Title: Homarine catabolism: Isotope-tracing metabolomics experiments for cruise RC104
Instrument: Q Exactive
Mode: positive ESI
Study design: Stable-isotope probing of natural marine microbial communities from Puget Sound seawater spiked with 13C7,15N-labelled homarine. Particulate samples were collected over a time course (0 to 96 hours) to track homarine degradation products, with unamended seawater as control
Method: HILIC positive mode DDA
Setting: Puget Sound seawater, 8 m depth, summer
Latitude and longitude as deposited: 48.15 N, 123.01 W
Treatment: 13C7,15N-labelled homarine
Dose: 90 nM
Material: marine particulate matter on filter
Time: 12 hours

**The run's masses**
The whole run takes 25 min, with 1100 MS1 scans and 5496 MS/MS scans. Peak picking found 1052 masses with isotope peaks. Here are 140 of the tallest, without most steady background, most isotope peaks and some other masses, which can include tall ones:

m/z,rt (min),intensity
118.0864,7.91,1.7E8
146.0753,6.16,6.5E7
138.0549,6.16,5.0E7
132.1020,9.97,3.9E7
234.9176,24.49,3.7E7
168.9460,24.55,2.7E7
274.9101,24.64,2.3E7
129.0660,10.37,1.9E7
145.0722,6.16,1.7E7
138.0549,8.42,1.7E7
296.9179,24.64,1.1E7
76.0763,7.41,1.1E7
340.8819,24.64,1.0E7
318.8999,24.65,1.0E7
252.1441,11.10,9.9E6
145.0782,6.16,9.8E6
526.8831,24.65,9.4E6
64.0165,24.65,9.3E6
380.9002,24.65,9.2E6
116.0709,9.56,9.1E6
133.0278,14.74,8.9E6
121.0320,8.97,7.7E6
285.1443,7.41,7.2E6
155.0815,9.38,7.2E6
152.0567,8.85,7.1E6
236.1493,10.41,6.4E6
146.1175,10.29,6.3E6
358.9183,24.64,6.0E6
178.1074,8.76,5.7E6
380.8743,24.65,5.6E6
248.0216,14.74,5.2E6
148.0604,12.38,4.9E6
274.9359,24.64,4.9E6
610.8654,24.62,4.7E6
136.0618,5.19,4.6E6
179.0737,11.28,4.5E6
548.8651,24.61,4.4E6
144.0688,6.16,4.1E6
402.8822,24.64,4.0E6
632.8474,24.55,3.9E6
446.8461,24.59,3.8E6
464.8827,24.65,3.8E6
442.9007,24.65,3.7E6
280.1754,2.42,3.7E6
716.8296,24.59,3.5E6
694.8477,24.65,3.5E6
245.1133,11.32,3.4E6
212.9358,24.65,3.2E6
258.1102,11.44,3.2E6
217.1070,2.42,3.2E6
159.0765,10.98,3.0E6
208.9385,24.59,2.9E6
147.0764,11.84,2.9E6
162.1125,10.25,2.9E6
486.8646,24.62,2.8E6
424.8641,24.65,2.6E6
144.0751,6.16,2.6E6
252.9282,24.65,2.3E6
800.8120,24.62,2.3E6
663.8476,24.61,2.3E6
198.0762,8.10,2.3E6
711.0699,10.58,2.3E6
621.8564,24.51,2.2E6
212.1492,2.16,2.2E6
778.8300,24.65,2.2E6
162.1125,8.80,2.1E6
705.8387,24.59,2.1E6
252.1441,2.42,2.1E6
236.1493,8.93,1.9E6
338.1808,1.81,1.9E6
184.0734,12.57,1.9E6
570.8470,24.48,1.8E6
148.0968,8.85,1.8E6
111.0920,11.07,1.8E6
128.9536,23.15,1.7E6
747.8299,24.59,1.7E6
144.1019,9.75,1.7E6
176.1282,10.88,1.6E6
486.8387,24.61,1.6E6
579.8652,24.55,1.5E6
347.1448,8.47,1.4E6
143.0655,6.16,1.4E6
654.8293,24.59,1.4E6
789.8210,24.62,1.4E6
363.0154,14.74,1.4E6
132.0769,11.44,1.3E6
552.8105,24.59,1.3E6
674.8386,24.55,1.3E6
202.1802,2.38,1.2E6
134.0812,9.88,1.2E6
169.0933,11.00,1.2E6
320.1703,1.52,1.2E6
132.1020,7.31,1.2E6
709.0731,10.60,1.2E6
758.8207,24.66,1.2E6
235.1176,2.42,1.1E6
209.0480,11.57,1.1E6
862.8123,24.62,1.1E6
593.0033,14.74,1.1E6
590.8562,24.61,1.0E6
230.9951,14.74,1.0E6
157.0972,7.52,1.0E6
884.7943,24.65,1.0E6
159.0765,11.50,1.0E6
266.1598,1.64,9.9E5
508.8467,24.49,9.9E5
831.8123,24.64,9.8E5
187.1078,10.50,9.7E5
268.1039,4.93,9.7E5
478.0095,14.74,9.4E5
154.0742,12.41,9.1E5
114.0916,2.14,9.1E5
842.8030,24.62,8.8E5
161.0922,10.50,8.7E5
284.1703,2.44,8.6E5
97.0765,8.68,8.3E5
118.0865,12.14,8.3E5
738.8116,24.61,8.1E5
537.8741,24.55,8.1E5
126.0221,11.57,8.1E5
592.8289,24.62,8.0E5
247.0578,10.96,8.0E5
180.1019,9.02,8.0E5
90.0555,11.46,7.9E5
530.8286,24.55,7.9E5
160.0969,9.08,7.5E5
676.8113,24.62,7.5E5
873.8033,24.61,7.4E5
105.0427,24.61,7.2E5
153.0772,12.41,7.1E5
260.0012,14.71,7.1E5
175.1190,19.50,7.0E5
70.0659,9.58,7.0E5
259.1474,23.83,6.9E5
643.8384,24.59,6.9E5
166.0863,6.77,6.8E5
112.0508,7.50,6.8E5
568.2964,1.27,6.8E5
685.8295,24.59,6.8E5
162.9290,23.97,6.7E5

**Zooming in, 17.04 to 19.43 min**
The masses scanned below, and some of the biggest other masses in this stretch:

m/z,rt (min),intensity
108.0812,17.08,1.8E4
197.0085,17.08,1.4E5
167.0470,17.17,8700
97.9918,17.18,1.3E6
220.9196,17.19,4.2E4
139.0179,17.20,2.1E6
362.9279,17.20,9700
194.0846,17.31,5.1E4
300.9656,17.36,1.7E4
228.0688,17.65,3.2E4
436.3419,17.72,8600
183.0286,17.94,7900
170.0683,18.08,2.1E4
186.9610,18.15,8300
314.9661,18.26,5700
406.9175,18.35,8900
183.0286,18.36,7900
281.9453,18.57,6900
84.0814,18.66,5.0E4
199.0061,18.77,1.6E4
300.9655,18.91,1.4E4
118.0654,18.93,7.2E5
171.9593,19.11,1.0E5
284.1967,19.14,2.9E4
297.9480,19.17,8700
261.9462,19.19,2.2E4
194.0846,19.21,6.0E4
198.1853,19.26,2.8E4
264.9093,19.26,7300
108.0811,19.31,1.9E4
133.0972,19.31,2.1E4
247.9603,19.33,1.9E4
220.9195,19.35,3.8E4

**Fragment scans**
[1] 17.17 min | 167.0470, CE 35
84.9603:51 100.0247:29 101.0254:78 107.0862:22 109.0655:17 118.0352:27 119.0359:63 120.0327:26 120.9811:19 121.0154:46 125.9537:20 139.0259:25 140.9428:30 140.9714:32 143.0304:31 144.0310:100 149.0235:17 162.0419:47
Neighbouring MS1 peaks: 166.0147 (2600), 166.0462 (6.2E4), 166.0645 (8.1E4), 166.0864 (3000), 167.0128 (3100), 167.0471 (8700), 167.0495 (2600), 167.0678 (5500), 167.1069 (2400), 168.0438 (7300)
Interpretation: Best ion formula, uncertain: C5H12O4P+. Another ion of the same compound would help confirm this. Some main peaks are unassigned, so the spectrum may be mixed. The spectrum may be mixed.

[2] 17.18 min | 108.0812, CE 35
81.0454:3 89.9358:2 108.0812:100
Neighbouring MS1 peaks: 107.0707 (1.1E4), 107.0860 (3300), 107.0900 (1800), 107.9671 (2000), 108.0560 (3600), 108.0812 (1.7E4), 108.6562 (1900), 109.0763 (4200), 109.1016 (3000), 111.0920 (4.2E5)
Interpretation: Best ion formula, uncertain: C7H10N+. May be an in-source fragment.

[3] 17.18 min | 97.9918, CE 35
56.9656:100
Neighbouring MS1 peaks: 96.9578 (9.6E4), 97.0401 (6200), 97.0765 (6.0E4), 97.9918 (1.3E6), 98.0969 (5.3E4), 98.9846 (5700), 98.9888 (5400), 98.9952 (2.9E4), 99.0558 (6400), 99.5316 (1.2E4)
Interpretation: Likely inorganic or metal-containing ion. A better scan would help confirm this.

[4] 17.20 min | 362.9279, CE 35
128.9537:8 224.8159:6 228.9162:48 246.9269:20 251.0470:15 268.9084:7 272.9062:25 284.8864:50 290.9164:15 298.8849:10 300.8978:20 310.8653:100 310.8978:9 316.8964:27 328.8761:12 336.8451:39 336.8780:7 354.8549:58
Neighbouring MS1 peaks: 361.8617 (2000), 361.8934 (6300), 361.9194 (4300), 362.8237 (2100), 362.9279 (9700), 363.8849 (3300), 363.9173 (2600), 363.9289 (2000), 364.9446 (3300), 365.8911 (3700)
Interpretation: Likely salt cluster ion.

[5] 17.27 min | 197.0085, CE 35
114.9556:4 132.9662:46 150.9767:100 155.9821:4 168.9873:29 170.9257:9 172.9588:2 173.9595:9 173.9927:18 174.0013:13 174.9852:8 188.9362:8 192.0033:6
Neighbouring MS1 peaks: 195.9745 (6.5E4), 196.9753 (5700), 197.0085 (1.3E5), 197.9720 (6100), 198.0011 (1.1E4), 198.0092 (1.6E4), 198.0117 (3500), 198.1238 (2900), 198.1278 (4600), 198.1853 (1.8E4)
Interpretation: Likely inorganic or metal-containing ion.

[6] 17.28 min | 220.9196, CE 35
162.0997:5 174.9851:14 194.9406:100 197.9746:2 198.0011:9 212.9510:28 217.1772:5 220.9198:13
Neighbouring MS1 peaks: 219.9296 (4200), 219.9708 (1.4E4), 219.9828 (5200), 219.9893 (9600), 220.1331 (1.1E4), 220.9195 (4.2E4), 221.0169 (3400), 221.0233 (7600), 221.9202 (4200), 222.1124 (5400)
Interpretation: Likely inorganic or metal-containing ion.

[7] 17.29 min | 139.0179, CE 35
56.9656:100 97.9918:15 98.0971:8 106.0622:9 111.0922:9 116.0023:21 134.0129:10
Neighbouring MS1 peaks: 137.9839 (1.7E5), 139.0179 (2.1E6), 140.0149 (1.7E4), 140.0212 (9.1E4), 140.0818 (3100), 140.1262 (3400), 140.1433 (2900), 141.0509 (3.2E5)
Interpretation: No formula scored well. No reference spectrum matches.

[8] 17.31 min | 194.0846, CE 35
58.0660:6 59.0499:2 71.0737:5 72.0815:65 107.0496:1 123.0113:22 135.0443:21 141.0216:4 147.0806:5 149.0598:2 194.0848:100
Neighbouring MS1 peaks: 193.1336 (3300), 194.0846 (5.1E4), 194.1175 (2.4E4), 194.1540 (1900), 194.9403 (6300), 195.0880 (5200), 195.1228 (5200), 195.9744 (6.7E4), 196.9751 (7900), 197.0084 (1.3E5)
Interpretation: Best ion formula, uncertain: C7H16NO3S+.
Fragment ions: m/z 58.0660 C3H8N+ | m/z 72.0815 C4H10N+ | m/z 123.0113 C3H7O3S+ (C4H9N lost) | m/z 194.0848 precursor

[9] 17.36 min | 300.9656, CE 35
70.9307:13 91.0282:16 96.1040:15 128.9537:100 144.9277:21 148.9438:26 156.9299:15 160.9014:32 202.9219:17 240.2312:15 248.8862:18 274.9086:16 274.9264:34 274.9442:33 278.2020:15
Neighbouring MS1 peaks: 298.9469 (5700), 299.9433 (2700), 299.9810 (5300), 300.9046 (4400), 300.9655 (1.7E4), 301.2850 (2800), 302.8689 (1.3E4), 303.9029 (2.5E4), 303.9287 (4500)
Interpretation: Likely inorganic or metal-containing ion.

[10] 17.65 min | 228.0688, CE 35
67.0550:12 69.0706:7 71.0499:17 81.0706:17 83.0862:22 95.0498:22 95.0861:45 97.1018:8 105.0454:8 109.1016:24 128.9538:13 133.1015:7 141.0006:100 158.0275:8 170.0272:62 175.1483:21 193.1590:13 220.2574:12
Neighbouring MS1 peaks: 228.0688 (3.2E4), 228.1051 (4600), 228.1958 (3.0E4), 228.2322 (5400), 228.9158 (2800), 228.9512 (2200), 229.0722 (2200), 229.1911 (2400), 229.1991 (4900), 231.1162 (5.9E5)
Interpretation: Ion C10H14NO3S+, likely [M+H]+ of C10H13NO3S; structure open. The spectrum may be mixed.
Chance of each structure for C10H13NO3S [M+H]+: 0.15 N-(3-oxobutyl)benzenesulfonamide, CC(=O)CCNS(=O)(=O)c1ccccc1 | 0.85 other
Fragment ions: m/z 67.0550 C5H7+ | m/z 69.0706 C5H9+ | m/z 71.0499 C4H7O+ | m/z 81.0706 C6H9+ | m/z 83.0862 C6H11+ | m/z 95.0498 C6H7O+ | m/z 95.0861 C7H11+ | m/z 97.1018 C7H13+ | m/z 109.1016 C8H13+ | m/z 133.1015 C10H13+ (HNO3S lost) | m/z 141.0006 C6H5O2S+ (C4H9NO lost) | m/z 158.0275 C6H8NO2S+ (C4H6O lost) | m/z 170.0272 C7H8NO2S+ (C3H6O lost)

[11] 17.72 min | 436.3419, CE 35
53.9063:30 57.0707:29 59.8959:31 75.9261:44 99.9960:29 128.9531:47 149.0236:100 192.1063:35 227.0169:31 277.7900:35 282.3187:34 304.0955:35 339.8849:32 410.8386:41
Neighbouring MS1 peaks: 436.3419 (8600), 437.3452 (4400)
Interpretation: [M+NH4]+ of C26H42O4; a weak lead is Diisononyl phthalate, CC(C)CCCCCCOC(=O)c1ccccc1C(=O)OCCCCCCC(C)C or something close to it. Some main peaks are unassigned, so the spectrum may be mixed.

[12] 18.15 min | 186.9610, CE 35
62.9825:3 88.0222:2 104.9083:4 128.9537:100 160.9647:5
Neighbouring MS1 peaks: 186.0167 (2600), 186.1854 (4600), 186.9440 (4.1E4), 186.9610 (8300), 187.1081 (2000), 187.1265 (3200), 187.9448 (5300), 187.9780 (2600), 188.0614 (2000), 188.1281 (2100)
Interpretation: Likely inorganic or metal-containing ion. The spectrum may be mixed.

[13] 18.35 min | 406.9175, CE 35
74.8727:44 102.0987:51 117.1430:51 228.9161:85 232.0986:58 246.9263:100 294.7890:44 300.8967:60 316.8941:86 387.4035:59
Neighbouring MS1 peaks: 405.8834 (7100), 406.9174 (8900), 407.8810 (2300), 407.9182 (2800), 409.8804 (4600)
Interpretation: Likely inorganic or metal-containing ion.

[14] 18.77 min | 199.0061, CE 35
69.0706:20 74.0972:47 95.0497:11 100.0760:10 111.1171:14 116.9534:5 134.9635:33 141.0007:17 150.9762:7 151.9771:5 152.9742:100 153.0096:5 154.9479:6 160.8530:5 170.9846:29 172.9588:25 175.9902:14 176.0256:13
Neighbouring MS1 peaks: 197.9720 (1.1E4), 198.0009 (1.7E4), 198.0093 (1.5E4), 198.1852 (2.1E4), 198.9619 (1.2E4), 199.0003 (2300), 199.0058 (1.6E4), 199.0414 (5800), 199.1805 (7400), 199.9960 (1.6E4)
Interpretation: Low-mass fragments fit 95.0497 C6H7O+. No formula scored well. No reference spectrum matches. The spectrum may be mixed.

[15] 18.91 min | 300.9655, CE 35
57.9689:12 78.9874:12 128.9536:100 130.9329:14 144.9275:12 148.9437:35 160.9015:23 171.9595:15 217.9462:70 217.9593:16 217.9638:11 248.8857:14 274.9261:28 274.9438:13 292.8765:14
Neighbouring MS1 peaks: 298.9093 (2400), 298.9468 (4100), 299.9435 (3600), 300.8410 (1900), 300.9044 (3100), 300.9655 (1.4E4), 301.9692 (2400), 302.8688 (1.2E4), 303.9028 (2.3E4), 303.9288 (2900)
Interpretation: Likely inorganic or metal-containing ion.

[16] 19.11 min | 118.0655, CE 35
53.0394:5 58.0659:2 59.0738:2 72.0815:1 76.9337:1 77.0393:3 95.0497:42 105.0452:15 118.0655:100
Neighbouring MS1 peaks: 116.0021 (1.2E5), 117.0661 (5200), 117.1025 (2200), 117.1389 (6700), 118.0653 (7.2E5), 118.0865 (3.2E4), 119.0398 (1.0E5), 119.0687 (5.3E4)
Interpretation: Best ion formula, uncertain: C8H8N+.

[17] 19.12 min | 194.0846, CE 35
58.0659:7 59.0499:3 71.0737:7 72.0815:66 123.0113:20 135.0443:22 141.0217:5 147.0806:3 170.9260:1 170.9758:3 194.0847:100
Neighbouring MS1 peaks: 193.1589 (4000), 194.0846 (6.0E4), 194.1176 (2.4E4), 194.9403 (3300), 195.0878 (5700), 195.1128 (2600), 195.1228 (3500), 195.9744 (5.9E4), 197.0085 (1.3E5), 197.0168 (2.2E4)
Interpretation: Best ion formula, uncertain: C7H16NO3S+.
Fragment ions: m/z 58.0659 C3H8N+ | m/z 72.0815 C4H10N+ | m/z 123.0113 C3H7O3S+ (C4H9N lost) | m/z 194.0847 precursor

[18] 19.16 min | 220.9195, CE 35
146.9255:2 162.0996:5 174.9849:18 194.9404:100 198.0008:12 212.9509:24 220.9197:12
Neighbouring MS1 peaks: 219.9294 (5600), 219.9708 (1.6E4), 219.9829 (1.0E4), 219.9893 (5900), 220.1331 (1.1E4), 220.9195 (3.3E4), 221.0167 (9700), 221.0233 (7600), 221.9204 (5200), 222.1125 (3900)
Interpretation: Likely inorganic or metal-containing ion.

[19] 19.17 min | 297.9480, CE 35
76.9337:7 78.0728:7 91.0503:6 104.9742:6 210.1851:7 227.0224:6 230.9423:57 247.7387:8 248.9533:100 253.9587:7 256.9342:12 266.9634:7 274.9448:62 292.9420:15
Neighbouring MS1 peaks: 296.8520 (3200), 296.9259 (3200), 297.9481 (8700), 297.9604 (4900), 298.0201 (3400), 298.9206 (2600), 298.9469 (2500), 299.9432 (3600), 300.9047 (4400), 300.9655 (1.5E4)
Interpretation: Likely inorganic or metal-containing ion.

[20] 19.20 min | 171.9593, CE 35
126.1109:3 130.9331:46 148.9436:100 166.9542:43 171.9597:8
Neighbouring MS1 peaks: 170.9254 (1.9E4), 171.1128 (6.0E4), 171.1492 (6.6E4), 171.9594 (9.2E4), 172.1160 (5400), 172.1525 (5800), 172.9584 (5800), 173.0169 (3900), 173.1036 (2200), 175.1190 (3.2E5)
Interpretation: Likely inorganic or metal-containing ion.

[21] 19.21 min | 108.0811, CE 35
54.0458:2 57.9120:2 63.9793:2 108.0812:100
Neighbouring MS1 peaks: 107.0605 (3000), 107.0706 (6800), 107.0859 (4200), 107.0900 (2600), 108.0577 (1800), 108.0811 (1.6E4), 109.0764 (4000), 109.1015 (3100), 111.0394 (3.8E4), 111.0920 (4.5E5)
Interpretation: Best ion formula, uncertain: C7H10N+. May be an in-source fragment.

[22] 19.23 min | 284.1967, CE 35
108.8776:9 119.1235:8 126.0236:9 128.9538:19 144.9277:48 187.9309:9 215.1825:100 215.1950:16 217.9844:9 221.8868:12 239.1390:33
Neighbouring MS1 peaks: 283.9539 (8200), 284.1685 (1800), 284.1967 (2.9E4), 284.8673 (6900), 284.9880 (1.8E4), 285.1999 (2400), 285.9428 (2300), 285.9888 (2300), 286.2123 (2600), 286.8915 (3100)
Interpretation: Likely inorganic or metal-containing ion. A better scan would help confirm this.

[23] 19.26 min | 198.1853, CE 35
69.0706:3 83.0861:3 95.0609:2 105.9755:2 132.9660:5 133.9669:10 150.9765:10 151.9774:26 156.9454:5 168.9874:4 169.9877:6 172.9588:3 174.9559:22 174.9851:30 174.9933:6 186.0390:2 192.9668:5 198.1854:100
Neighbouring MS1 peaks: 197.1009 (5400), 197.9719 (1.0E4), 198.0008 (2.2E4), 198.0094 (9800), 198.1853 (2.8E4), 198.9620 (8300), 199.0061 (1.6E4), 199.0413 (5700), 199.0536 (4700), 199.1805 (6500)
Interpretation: Likely inorganic or metal-containing ion. The spectrum may be mixed.

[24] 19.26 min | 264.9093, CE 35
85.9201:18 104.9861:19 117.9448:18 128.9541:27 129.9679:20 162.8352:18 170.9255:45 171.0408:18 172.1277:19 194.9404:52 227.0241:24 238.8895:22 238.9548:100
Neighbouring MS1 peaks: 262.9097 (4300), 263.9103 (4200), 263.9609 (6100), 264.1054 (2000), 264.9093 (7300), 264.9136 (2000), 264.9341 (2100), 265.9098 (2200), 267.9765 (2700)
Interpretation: Likely inorganic or metal-containing ion.

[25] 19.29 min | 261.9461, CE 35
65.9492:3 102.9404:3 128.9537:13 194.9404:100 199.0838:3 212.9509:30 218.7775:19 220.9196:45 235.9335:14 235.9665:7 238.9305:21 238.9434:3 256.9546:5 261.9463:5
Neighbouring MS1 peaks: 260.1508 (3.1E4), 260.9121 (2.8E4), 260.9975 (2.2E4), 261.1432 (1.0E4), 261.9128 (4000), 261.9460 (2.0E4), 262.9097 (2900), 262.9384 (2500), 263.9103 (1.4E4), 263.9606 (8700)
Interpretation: Likely inorganic or metal-containing ion.

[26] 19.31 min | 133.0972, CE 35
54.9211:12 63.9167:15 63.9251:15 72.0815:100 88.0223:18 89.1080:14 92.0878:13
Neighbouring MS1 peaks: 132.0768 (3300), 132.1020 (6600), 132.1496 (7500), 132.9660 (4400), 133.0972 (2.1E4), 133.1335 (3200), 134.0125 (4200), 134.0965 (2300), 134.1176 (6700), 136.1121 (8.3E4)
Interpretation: Composition C5H13N2O2+; not identified further. A better scan would help confirm this.
Fragment ions: m/z 72.0815 C4H10N+ (CH3NO2 lost) | m/z 89.1080 C4H13N2+ (CO2 lost)

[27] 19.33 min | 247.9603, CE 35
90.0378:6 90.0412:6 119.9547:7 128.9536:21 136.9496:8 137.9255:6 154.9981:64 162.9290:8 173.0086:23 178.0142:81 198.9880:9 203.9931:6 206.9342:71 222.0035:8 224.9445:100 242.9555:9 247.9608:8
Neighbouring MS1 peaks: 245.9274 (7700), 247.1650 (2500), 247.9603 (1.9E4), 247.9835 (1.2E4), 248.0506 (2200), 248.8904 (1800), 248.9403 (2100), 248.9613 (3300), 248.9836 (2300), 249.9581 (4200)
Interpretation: Likely inorganic or metal-containing ion.

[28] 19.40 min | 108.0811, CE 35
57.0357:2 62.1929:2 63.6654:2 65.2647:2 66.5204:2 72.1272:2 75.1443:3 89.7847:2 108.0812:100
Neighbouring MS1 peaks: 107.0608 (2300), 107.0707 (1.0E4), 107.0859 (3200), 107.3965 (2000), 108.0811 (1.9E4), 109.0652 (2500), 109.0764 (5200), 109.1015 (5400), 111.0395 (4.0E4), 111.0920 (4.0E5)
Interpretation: Best ion formula, uncertain: C7H10N+. May be an in-source fragment.

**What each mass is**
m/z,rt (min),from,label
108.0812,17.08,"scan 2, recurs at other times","tentatively C7H10N+ (perhaps background, or a peak's tail)"
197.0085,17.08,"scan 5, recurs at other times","probably an inorganic or metal-containing ion (perhaps background, or a peak's tail)"
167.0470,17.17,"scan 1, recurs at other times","tentatively C5H12O4P+ (the spectrum may be mixed) (perhaps background, or a peak's tail)"
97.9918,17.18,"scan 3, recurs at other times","probably an inorganic or metal-containing ion (perhaps background, or a peak's tail)"
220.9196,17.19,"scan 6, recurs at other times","probably an inorganic or metal-containing ion (perhaps background, or a peak's tail)"
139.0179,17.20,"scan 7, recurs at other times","unknown (perhaps background, or a peak's tail)"
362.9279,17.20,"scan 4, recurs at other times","probably a salt cluster ion (perhaps background, or a peak's tail)"
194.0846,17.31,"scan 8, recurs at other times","tentatively C7H16NO3S+ (perhaps background, or a peak's tail)"
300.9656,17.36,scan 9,probably an inorganic or metal-containing ion
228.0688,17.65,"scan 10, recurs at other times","probably C10H13NO3S [M+H]+ (the spectrum may be mixed) (perhaps background, or a peak's tail)"
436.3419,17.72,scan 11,"tentatively Diisononyl phthalate or an isomer, C26H42O4 [M+NH4]+ (the spectrum may be mixed), usually a lab contaminant"
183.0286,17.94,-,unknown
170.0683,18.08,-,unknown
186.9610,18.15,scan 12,probably an inorganic or metal-containing ion
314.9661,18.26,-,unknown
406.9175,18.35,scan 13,probably an inorganic or metal-containing ion
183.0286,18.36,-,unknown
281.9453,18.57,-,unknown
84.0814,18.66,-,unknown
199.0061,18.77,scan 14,unknown
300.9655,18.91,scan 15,probably an inorganic or metal-containing ion
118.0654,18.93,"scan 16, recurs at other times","tentatively C8H8N+ (perhaps background, or a peak's tail)"
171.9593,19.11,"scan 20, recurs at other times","probably an inorganic or metal-containing ion (perhaps background, or a peak's tail)"
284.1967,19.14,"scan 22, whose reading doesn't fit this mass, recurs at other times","unknown (perhaps background, or a peak's tail)"
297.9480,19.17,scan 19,probably an inorganic or metal-containing ion
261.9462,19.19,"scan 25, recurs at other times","probably an inorganic or metal-containing ion (perhaps background, or a peak's tail)"
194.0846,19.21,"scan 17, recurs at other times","tentatively C7H16NO3S+ (perhaps background, or a peak's tail)"
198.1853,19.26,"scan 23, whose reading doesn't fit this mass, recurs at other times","unknown (perhaps background, or a peak's tail)"
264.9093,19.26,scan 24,probably an inorganic or metal-containing ion
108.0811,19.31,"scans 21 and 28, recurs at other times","tentatively C7H10N+ (perhaps background, or a peak's tail)"
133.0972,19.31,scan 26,probably C5H13N2O2+
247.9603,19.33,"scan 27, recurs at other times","probably an inorganic or metal-containing ion (perhaps background, or a peak's tail)"
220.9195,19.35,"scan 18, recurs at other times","probably an inorganic or metal-containing ion (perhaps background, or a peak's tail)"